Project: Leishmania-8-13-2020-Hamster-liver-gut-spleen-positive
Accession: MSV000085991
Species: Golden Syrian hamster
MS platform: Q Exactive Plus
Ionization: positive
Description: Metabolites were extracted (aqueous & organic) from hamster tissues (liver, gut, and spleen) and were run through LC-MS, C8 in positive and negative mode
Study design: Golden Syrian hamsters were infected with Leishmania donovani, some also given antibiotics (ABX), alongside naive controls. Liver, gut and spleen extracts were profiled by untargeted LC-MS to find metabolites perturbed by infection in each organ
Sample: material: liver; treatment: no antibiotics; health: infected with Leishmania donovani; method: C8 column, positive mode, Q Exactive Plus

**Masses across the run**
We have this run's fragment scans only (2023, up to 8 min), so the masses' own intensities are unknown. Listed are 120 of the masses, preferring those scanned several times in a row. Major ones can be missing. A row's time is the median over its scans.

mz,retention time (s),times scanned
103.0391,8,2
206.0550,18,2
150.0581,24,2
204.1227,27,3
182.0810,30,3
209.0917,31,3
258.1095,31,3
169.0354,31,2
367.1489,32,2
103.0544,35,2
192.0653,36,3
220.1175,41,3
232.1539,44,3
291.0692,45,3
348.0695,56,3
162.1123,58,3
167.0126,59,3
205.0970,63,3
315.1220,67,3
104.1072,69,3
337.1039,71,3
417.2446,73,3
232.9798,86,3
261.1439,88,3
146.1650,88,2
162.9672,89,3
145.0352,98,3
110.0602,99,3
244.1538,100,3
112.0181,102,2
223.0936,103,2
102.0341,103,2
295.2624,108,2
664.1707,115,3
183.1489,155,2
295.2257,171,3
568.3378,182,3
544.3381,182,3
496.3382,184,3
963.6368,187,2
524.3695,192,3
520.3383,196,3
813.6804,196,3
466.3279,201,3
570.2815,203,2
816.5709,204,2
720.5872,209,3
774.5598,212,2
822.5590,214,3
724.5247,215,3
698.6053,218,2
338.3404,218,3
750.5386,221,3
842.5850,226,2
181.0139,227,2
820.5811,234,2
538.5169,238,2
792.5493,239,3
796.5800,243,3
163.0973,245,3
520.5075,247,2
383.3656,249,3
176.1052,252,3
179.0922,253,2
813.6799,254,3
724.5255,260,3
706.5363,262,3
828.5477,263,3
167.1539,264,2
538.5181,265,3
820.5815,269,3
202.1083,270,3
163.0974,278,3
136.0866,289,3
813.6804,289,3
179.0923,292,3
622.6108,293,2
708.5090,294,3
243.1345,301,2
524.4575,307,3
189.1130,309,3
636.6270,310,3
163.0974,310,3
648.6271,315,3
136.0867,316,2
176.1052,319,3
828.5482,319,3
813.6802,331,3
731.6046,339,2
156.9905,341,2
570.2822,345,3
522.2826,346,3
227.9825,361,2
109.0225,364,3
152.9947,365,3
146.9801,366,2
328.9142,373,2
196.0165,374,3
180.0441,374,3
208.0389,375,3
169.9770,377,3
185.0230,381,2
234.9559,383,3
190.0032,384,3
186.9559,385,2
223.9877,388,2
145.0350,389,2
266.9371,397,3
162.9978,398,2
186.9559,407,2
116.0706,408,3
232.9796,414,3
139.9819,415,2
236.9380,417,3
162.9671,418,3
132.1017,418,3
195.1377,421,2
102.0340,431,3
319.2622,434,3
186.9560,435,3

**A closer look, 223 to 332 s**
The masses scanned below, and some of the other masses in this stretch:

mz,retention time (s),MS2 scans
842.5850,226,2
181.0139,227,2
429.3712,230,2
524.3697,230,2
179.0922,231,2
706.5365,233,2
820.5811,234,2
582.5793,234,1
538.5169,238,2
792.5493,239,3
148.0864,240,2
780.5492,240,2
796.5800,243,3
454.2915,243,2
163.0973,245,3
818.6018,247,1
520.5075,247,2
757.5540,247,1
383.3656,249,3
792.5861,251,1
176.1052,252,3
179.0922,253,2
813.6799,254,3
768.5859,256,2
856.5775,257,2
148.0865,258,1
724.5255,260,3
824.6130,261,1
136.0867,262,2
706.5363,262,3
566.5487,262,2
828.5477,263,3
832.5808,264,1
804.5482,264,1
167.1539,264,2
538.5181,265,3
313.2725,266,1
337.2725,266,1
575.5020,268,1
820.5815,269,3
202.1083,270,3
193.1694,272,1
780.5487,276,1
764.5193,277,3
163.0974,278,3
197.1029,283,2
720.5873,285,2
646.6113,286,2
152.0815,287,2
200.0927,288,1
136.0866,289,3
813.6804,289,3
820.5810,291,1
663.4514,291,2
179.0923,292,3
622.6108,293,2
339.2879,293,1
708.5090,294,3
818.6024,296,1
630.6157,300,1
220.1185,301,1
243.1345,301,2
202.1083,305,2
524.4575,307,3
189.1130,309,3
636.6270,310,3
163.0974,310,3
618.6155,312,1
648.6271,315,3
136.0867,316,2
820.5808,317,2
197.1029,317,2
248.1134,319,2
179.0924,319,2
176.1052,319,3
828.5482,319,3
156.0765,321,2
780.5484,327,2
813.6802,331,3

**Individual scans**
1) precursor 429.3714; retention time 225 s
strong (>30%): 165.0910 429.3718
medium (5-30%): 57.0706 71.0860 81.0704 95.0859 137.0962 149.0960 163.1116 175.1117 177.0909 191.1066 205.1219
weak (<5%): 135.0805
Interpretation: The ion is C29H49O2+. Class: Prenol lipids.
Peak assignments:
  429.3718 C29H49O2+ (precursor)
  205.1219 C13H17O2+
  191.1066 C12H15O2+
  177.0909 C11H13O2+
  175.1117 C12H15O+
  165.0910 C10H13O2+
  163.1116 C11H15O+
  149.0960 C10H13O+
  137.0962 C9H13O+
  135.0805 C9H11O+
  95.0859 C7H11+
  81.0704 C6H9+
  71.0860 C5H11+
  57.0706 C4H9+
Structure candidates, most likely first:
  Cc1c(C)c2c(c(C)c1O)C=CC(C)(CCCC(C)CCCC(C)CCCC(C)C)O2 as [M+H]+ 0.12
  Tocopherylquinone, CC1=C(C)C(=O)C(CCC(C)(O)CCCC(C)CCCC(C)CCCC(C)C)=C(C)C1=O as [M+H-H2O]+ 0.09
  Cc1c(C)c2c(c(C)c1O)CCC(C)(CCCC(C)CCCC(C)CCCC(C)(C)O)O2 as [M+H-H2O]+ 0.04
  13-hydroxy-alpha-tocopherol, Cc1c(C)c2c(c(C)c1O)CCC(C)(CCCC(C)CCCC(C)CCCC(C)CO)O2 as [M+H-H2O]+ 0.03
  none of these 0.72

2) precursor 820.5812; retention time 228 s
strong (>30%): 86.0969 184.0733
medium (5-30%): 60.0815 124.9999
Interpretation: The ion is C47H83NO8P+.
Peak assignments:
  184.0733 C5H15NO4P+
  124.9999 C2H6O4P+
  86.0969 C5H12N+
  60.0815 C3H10N+

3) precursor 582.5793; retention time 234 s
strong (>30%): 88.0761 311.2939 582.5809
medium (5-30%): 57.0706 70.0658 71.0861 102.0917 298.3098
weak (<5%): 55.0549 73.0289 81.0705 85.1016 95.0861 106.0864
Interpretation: The ion is C37H76NO3+.
Peak assignments:
  582.5809 C37H76NO3+ (precursor)
  311.2939 C20H39O2+
  298.3098 C19H40NO+
  95.0861 C7H11+
  85.1016 C6H13+
  81.0705 C6H9+
  73.0289 C3H5O2+
  71.0861 C5H11+
  57.0706 C4H9+
  55.0549 C4H7+

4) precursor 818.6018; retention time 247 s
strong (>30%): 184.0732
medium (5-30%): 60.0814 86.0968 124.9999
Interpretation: [M+H]+ of PC O-40:7, C48H84NO7P (rule-based lipid annotation).
Peak assignments:
  184.0732 C5H15NO4P+
  124.9999 C2H6O4P+
  86.0968 C5H12N+
  60.0814 C3H10N+

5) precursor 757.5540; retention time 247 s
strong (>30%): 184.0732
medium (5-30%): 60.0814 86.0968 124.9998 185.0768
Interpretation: [M+H]+ of PC 34:3, C42H78NO8P. The selected precursor is its M+1 isotope peak.

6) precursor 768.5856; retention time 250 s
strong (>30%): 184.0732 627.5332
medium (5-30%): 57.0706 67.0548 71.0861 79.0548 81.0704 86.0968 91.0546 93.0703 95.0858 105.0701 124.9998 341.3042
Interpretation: Level 3: PC O-36:4 | C44H82NO7P | [M+H]+.
Peak assignments:
  627.5332 C41H71O4+
  341.3042 C21H41O3+
  184.0732 C5H15NO4P+
  124.9998 C2H6O4P+
  105.0701 C8H9+
  95.0858 C7H11+
  93.0703 C7H9+
  91.0546 C7H7+
  86.0968 C5H12N+
  81.0704 C6H9+
  79.0548 C6H7+
  71.0861 C5H11+
  67.0548 C5H7+
  57.0706 C4H9+

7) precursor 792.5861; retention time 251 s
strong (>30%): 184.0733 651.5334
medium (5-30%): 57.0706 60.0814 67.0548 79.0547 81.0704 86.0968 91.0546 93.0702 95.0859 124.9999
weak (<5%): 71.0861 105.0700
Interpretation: [M+H]+ of PC O-38:6, C46H82NO7P (rule-based lipid annotation).
Peak assignments:
  184.0733 C5H15NO4P+
  124.9999 C2H6O4P+
  105.0700 C8H9+
  95.0859 C7H11+
  93.0702 C7H9+
  91.0546 C7H7+
  86.0968 C5H12N+
  81.0704 C6H9+
  79.0547 C6H7+
  71.0861 C5H11+
  67.0548 C5H7+
  60.0814 C3H10N+
  57.0706 C4H9+

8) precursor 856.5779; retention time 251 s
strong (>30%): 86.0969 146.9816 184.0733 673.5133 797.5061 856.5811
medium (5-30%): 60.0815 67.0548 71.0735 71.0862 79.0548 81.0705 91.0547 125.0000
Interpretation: The ion is C48H84NNaO8P+.
Peak assignments:
  856.5811 C48H84NNaO8P+ (precursor)
  146.9816 C2H5NaO4P+
  91.0547 C7H7+
  86.0969 C5H12N+
  81.0705 C6H9+
  79.0548 C6H7+
  71.0862 C5H11+
  67.0548 C5H7+
  60.0815 C3H10N+

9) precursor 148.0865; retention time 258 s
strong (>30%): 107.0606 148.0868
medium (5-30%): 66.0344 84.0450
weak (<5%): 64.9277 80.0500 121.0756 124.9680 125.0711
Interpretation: The ion is C8H10N3+.
Peak assignments:
  148.0868 C8H10N3+ (precursor)
  121.0756 C7H9N2+ (HCN lost)
  107.0606 C6H7N2+ (C2H3N lost)
  80.0500 C5H6N+ (C3H4N2 lost)
  66.0344 C4H4N+ (C4H6N2 lost)

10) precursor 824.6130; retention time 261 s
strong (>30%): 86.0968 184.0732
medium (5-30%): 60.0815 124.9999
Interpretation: The ion is C47H87NO8P+.
Peak assignments:
  184.0732 C5H15NO4P+
  124.9999 C2H6O4P+
  86.0968 C5H12N+
  60.0815 C3H10N+

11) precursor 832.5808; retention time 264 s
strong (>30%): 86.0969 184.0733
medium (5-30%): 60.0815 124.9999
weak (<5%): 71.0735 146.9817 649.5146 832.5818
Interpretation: The ion is C46H84NNaO8P+. Another ion of the same compound would help confirm this.
Peak assignments:
  832.5818 C46H84NNaO8P+ (precursor)
  146.9817 C2H5NaO4P+
  86.0969 C5H12N+
  60.0815 C3H10N+

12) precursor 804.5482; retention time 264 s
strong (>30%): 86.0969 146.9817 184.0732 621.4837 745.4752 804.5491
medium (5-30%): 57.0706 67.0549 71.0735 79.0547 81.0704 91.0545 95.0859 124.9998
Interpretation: C44H80NNaO8P+; most likely C44H80NO8P as [M+Na]+. No structure assigned.
Peak assignments:
  804.5491 C44H80NNaO8P+ (precursor)
  146.9817 C2H5NaO4P+
  95.0859 C7H11+
  91.0545 C7H7+
  86.0969 C5H12N+
  81.0704 C6H9+
  79.0547 C6H7+
  67.0549 C5H7+
  57.0706 C4H9+

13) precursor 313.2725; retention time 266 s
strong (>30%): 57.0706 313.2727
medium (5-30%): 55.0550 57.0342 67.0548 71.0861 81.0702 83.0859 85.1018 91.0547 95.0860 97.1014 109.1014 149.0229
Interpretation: The ion is C19H37O3+. Possibly formed in the source.
Peak assignments:
  313.2727 C19H37O3+ (precursor)
  109.1014 C8H13+
  97.1014 C7H13+
  95.0860 C7H11+
  91.0547 C7H7+
  85.1018 C6H13+
  83.0859 C6H11+
  81.0702 C6H9+
  71.0861 C5H11+
  67.0548 C5H7+
  57.0706 C4H9+
  57.0342 C3H5O+
  55.0550 C4H7+

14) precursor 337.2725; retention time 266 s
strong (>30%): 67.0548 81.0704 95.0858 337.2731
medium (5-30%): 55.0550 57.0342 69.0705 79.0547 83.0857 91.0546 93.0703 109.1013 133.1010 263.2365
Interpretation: The ion is C21H37O3+. Possibly formed in the source.
Peak assignments:
  337.2731 C21H37O3+ (precursor)
  263.2365 C18H31O+ (C3H6O2 lost)
  133.1010 C10H13+
  109.1013 C8H13+
  95.0858 C7H11+
  93.0703 C7H9+
  91.0546 C7H7+
  83.0857 C6H11+
  81.0704 C6H9+
  79.0547 C6H7+
  69.0705 C5H9+
  67.0548 C5H7+
  57.0342 C3H5O+
  55.0550 C4H7+

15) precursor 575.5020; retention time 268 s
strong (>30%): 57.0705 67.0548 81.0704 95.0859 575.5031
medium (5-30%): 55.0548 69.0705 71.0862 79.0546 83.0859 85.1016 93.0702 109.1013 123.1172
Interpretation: The ion is C37H67O4+.
Peak assignments:
  575.5031 C37H67O4+ (precursor)
  123.1172 C9H15+
  109.1013 C8H13+
  95.0859 C7H11+
  93.0702 C7H9+
  85.1016 C6H13+
  83.0859 C6H11+
  81.0704 C6H9+
  79.0546 C6H7+
  71.0862 C5H11+
  69.0705 C5H9+
  67.0548 C5H7+
  57.0705 C4H9+
  55.0548 C4H7+

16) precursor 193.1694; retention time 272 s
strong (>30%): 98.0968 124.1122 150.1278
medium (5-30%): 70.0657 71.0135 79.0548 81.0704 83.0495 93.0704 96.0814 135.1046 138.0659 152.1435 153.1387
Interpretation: The ion is C12H21N2+.
Peak assignments:
  153.1387 C9H17N2+ (C3H4 lost)
  152.1435 C10H18N+ (C2H3N lost)
  150.1278 C10H16N+ (C2H5N lost)
  124.1122 C8H14N+ (C4H7N lost)
  98.0968 C6H12N+ (C6H9N lost)
  96.0814 C6H10N+ (C6H11N lost)
  93.0704 C7H9+
  81.0704 C6H9+
  79.0548 C6H7+
  70.0657 C4H8N+

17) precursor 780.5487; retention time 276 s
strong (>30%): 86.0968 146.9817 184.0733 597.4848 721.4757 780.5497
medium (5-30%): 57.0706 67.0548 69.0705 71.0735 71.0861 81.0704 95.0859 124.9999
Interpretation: The ion is C42H80NNaO8P+.
Peak assignments:
  780.5497 C42H80NNaO8P+ (precursor)
  721.4757 C39H71NaO8P+ (C3H9N lost)
  146.9817 C2H5NaO4P+
  95.0859 C7H11+
  86.0968 C5H12N+
  81.0704 C6H9+
  71.0861 C5H11+
  69.0705 C5H9+
  67.0548 C5H7+
  57.0706 C4H9+

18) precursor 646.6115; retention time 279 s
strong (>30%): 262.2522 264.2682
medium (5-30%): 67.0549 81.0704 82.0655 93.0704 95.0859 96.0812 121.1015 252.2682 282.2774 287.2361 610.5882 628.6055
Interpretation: C42H80NO3+; most likely C42H79NO3 as [M+H]+. No structure assigned. Class: Sphingolipids.
Peak assignments:
  628.6055 C42H78NO2+ (H2O lost)
  287.2361 C20H31O+
  264.2682 C18H34N+
  262.2522 C18H32N+
  252.2682 C17H34N+
  121.1015 C9H13+
  96.0812 C6H10N+
  95.0859 C7H11+
  93.0704 C7H9+
  82.0655 C5H8N+
  81.0704 C6H9+
  67.0549 C5H7+

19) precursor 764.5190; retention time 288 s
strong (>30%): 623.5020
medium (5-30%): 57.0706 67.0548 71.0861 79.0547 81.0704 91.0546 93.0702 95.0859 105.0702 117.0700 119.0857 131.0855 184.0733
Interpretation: The ion is C43H75NO8P+.
Peak assignments:
  184.0733 C5H15NO4P+
  131.0855 C10H11+
  119.0857 C9H11+
  117.0700 C9H9+
  105.0702 C8H9+
  95.0859 C7H11+
  93.0702 C7H9+
  91.0546 C7H7+
  81.0704 C6H9+
  79.0547 C6H7+
  71.0861 C5H11+
  67.0548 C5H7+
  57.0706 C4H9+

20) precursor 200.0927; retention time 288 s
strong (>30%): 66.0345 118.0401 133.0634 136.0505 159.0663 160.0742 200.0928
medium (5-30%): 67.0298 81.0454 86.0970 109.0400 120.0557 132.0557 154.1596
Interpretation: The ion is C10H10N5+.
Peak assignments:
  200.0928 C10H10N5+ (precursor)
  160.0742 C8H8N4+•
  159.0663 C8H7N4+ (C2H3N lost)
  133.0634 C7H7N3+•
  132.0557 C7H6N3+ (C3H4N2 lost)
  120.0557 C6H6N3+ (C4H4N2 lost)
  118.0401 C6H4N3+ (C4H6N2 lost)
  81.0454 C4H5N2+
  67.0298 C3H3N2+
  66.0345 C4H4N+

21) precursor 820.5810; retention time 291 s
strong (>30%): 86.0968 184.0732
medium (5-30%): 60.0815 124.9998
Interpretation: The ion is C47H83NO8P+.
Peak assignments:
  184.0732 C5H15NO4P+
  124.9998 C2H6O4P+
  86.0968 C5H12N+
  60.0815 C3H10N+

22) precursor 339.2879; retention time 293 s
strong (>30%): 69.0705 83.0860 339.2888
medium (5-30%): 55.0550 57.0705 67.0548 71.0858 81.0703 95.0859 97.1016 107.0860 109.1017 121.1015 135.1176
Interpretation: The ion is C21H39O3+.
Peak assignments:
  339.2888 C21H39O3+ (precursor)
  135.1176 C10H15+
  121.1015 C9H13+
  109.1017 C8H13+
  107.0860 C8H11+
  97.1016 C7H13+
  95.0859 C7H11+
  83.0860 C6H11+
  81.0703 C6H9+
  71.0858 C5H11+
  69.0705 C5H9+
  67.0548 C5H7+
  57.0705 C4H9+
  55.0550 C4H7+

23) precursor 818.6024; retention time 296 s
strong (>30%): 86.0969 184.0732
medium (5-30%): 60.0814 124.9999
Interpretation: Lipid: PC O-40:7 (C48H84NO7P, [M+H]+).
Peak assignments:
  184.0732 C5H15NO4P+
  124.9999 C2H6O4P+
  86.0969 C5H12N+
  60.0814 C3H10N+

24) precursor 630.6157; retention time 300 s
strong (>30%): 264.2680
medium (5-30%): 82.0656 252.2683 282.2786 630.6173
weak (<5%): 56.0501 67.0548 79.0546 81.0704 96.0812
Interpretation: ceramide; Cer 18:1;O2/24:1; C42H81NO3; [M+H-H2O]+.
Peak assignments:
  630.6173 C42H80NO2+ (precursor)
  282.2786 C18H36NO+
  264.2680 C18H34N+
  252.2683 C17H34N+
  96.0812 C6H10N+
  82.0656 C5H8N+
  81.0704 C6H9+
  79.0546 C6H7+
  67.0548 C5H7+
  56.0501 C3H6N+

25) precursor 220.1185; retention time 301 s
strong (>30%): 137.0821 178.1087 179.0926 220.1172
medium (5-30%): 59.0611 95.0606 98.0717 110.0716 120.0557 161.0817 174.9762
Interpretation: The ion is C10H14N5O+. Another ion of the same compound would help confirm this.
Peak assignments:
  220.1172 C10H14N5O+ (precursor)
  179.0926 C8H11N4O+ (C2H3N lost)
  178.1087 C8H12N5+ (C2H2O lost)
  161.0817 C8H9N4+ (C2H5NO lost)
  137.0821 C6H9N4+ (C4H5NO lost)
  120.0557 C6H6N3+
  110.0716 C5H8N3+
  98.0717 C4H8N3+
  95.0606 C5H7N2+
  59.0611 C2H7N2+

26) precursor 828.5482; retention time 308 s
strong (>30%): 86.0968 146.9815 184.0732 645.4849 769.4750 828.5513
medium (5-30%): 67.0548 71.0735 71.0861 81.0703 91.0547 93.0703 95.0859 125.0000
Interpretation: C46H80NNaO8P+; most likely C46H80NO8P as [M+Na]+. No structure assigned.
Peak assignments:
  828.5513 C46H80NNaO8P+ (precursor)
  146.9815 C2H5NaO4P+
  95.0859 C7H11+
  93.0703 C7H9+
  91.0547 C7H7+
  86.0968 C5H12N+
  81.0703 C6H9+
  71.0861 C5H11+
  67.0548 C5H7+

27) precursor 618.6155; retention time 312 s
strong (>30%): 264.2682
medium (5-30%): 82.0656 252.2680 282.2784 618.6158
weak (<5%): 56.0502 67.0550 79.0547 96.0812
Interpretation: [M+H-H2O]+ of Cer 18:1;O2/23:0, C41H81NO3 (rule-based lipid annotation). Double-bond positions are not determined.
Peak assignments:
  618.6158 C41H80NO2+ (precursor)
  282.2784 C18H36NO+
  264.2682 C18H34N+
  252.2680 C17H34N+
  96.0812 C6H10N+
  82.0656 C5H8N+
  79.0547 C6H7+
  67.0550 C5H7+
  56.0502 C3H6N+

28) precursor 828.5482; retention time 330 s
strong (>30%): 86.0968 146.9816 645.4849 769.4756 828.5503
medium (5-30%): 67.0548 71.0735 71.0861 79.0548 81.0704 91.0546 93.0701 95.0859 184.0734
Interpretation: C46H80NNaO8P+; most likely C46H80NO8P as [M+Na]+. No structure assigned.
Peak assignments:
  828.5503 C46H80NNaO8P+ (precursor)
  769.4756 C43H71NaO8P+ (C3H9N lost)
  146.9816 C2H5NaO4P+
  95.0859 C7H11+
  93.0701 C7H9+
  91.0546 C7H7+
  86.0968 C5H12N+
  81.0704 C6H9+
  79.0548 C6H7+
  71.0861 C5H11+
  67.0548 C5H7+

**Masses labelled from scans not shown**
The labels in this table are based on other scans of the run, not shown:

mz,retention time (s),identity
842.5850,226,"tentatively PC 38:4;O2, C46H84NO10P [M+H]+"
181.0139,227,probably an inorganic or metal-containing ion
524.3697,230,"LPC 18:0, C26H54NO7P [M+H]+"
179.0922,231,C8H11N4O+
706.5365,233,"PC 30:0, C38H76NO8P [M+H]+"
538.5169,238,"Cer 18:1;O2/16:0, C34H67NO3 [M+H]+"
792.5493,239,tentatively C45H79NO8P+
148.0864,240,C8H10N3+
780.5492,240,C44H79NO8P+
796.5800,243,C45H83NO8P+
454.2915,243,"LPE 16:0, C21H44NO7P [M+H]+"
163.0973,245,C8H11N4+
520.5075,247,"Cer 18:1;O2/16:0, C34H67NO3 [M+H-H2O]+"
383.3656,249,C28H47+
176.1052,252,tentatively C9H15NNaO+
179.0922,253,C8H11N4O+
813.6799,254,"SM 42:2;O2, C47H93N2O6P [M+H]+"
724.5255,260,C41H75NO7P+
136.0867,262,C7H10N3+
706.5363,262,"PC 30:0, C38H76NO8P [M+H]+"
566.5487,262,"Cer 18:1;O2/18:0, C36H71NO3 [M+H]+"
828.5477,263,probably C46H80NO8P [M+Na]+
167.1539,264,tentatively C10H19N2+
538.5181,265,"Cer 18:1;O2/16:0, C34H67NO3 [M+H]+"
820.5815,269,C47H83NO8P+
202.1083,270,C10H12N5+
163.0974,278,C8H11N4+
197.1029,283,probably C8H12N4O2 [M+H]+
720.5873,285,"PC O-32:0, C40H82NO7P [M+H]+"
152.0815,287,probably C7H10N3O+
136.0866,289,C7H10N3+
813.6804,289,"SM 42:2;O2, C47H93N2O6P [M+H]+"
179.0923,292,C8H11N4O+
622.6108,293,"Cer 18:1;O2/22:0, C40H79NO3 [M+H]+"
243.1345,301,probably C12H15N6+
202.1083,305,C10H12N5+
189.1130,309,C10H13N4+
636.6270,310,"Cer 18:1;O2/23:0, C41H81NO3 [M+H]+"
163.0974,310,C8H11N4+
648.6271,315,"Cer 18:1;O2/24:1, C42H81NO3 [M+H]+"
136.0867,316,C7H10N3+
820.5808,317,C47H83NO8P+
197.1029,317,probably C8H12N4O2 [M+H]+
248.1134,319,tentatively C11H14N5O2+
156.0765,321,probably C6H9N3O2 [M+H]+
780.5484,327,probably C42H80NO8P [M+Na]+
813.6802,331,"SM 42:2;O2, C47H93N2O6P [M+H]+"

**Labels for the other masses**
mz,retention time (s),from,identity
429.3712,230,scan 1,C29H49O2+
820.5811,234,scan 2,C47H83NO8P+
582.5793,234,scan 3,C37H76NO3+
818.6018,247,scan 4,"PC O-40:7, C48H84NO7P [M+H]+"
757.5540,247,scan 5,perhaps an isotope peak of C42H79NO8P+
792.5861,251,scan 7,"PC O-38:6, C46H82NO7P [M+H]+"
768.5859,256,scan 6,"PC O-36:4, C44H82NO7P [M+H]+"
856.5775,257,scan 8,C48H84NNaO8P+
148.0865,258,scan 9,C8H10N3+
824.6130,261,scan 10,C47H87NO8P+
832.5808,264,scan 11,probably C46H84NNaO8P+
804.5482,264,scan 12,probably C44H80NO8P [M+Na]+
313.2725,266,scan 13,C19H37O3+
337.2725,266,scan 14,C21H37O3+
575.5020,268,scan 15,C37H67O4+
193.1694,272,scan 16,C12H21N2+
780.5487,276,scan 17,C42H80NNaO8P+
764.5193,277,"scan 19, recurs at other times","C43H75NO8P+ (perhaps background, or a peak's tail)"
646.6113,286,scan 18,probably C42H79NO3 [M+H]+
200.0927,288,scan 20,C10H10N5+
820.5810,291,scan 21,C47H83NO8P+
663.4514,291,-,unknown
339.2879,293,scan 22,C21H39O3+
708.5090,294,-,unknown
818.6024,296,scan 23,"PC O-40:7, C48H84NO7P [M+H]+"
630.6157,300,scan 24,"Cer 18:1;O2/24:1, C42H81NO3 [M+H-H2O]+"
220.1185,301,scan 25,probably C10H14N5O+
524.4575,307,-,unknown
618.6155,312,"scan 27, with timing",probably [M+H-H2O]+ of the molecule that gives 636.6270 (Cer 18:1;O2/23:0)
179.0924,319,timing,probably [M+H-H2O]+ of the molecule that gives 197.1029 (C8H12N4O2)
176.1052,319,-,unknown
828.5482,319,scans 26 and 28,probably C46H80NO8P [M+Na]+

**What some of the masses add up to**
- At 310 s, 2 masses probably come from one molecule, Cer 18:1;O2/23:0 (C41H81NO3): 636.6270 [M+H]+ and 618.6155 [M+H-H2O]+.
- At 317 s, 2 masses probably come from one molecule, C8H12N4O2: 197.1029 [M+H]+ and 179.0924 [M+H-H2O]+.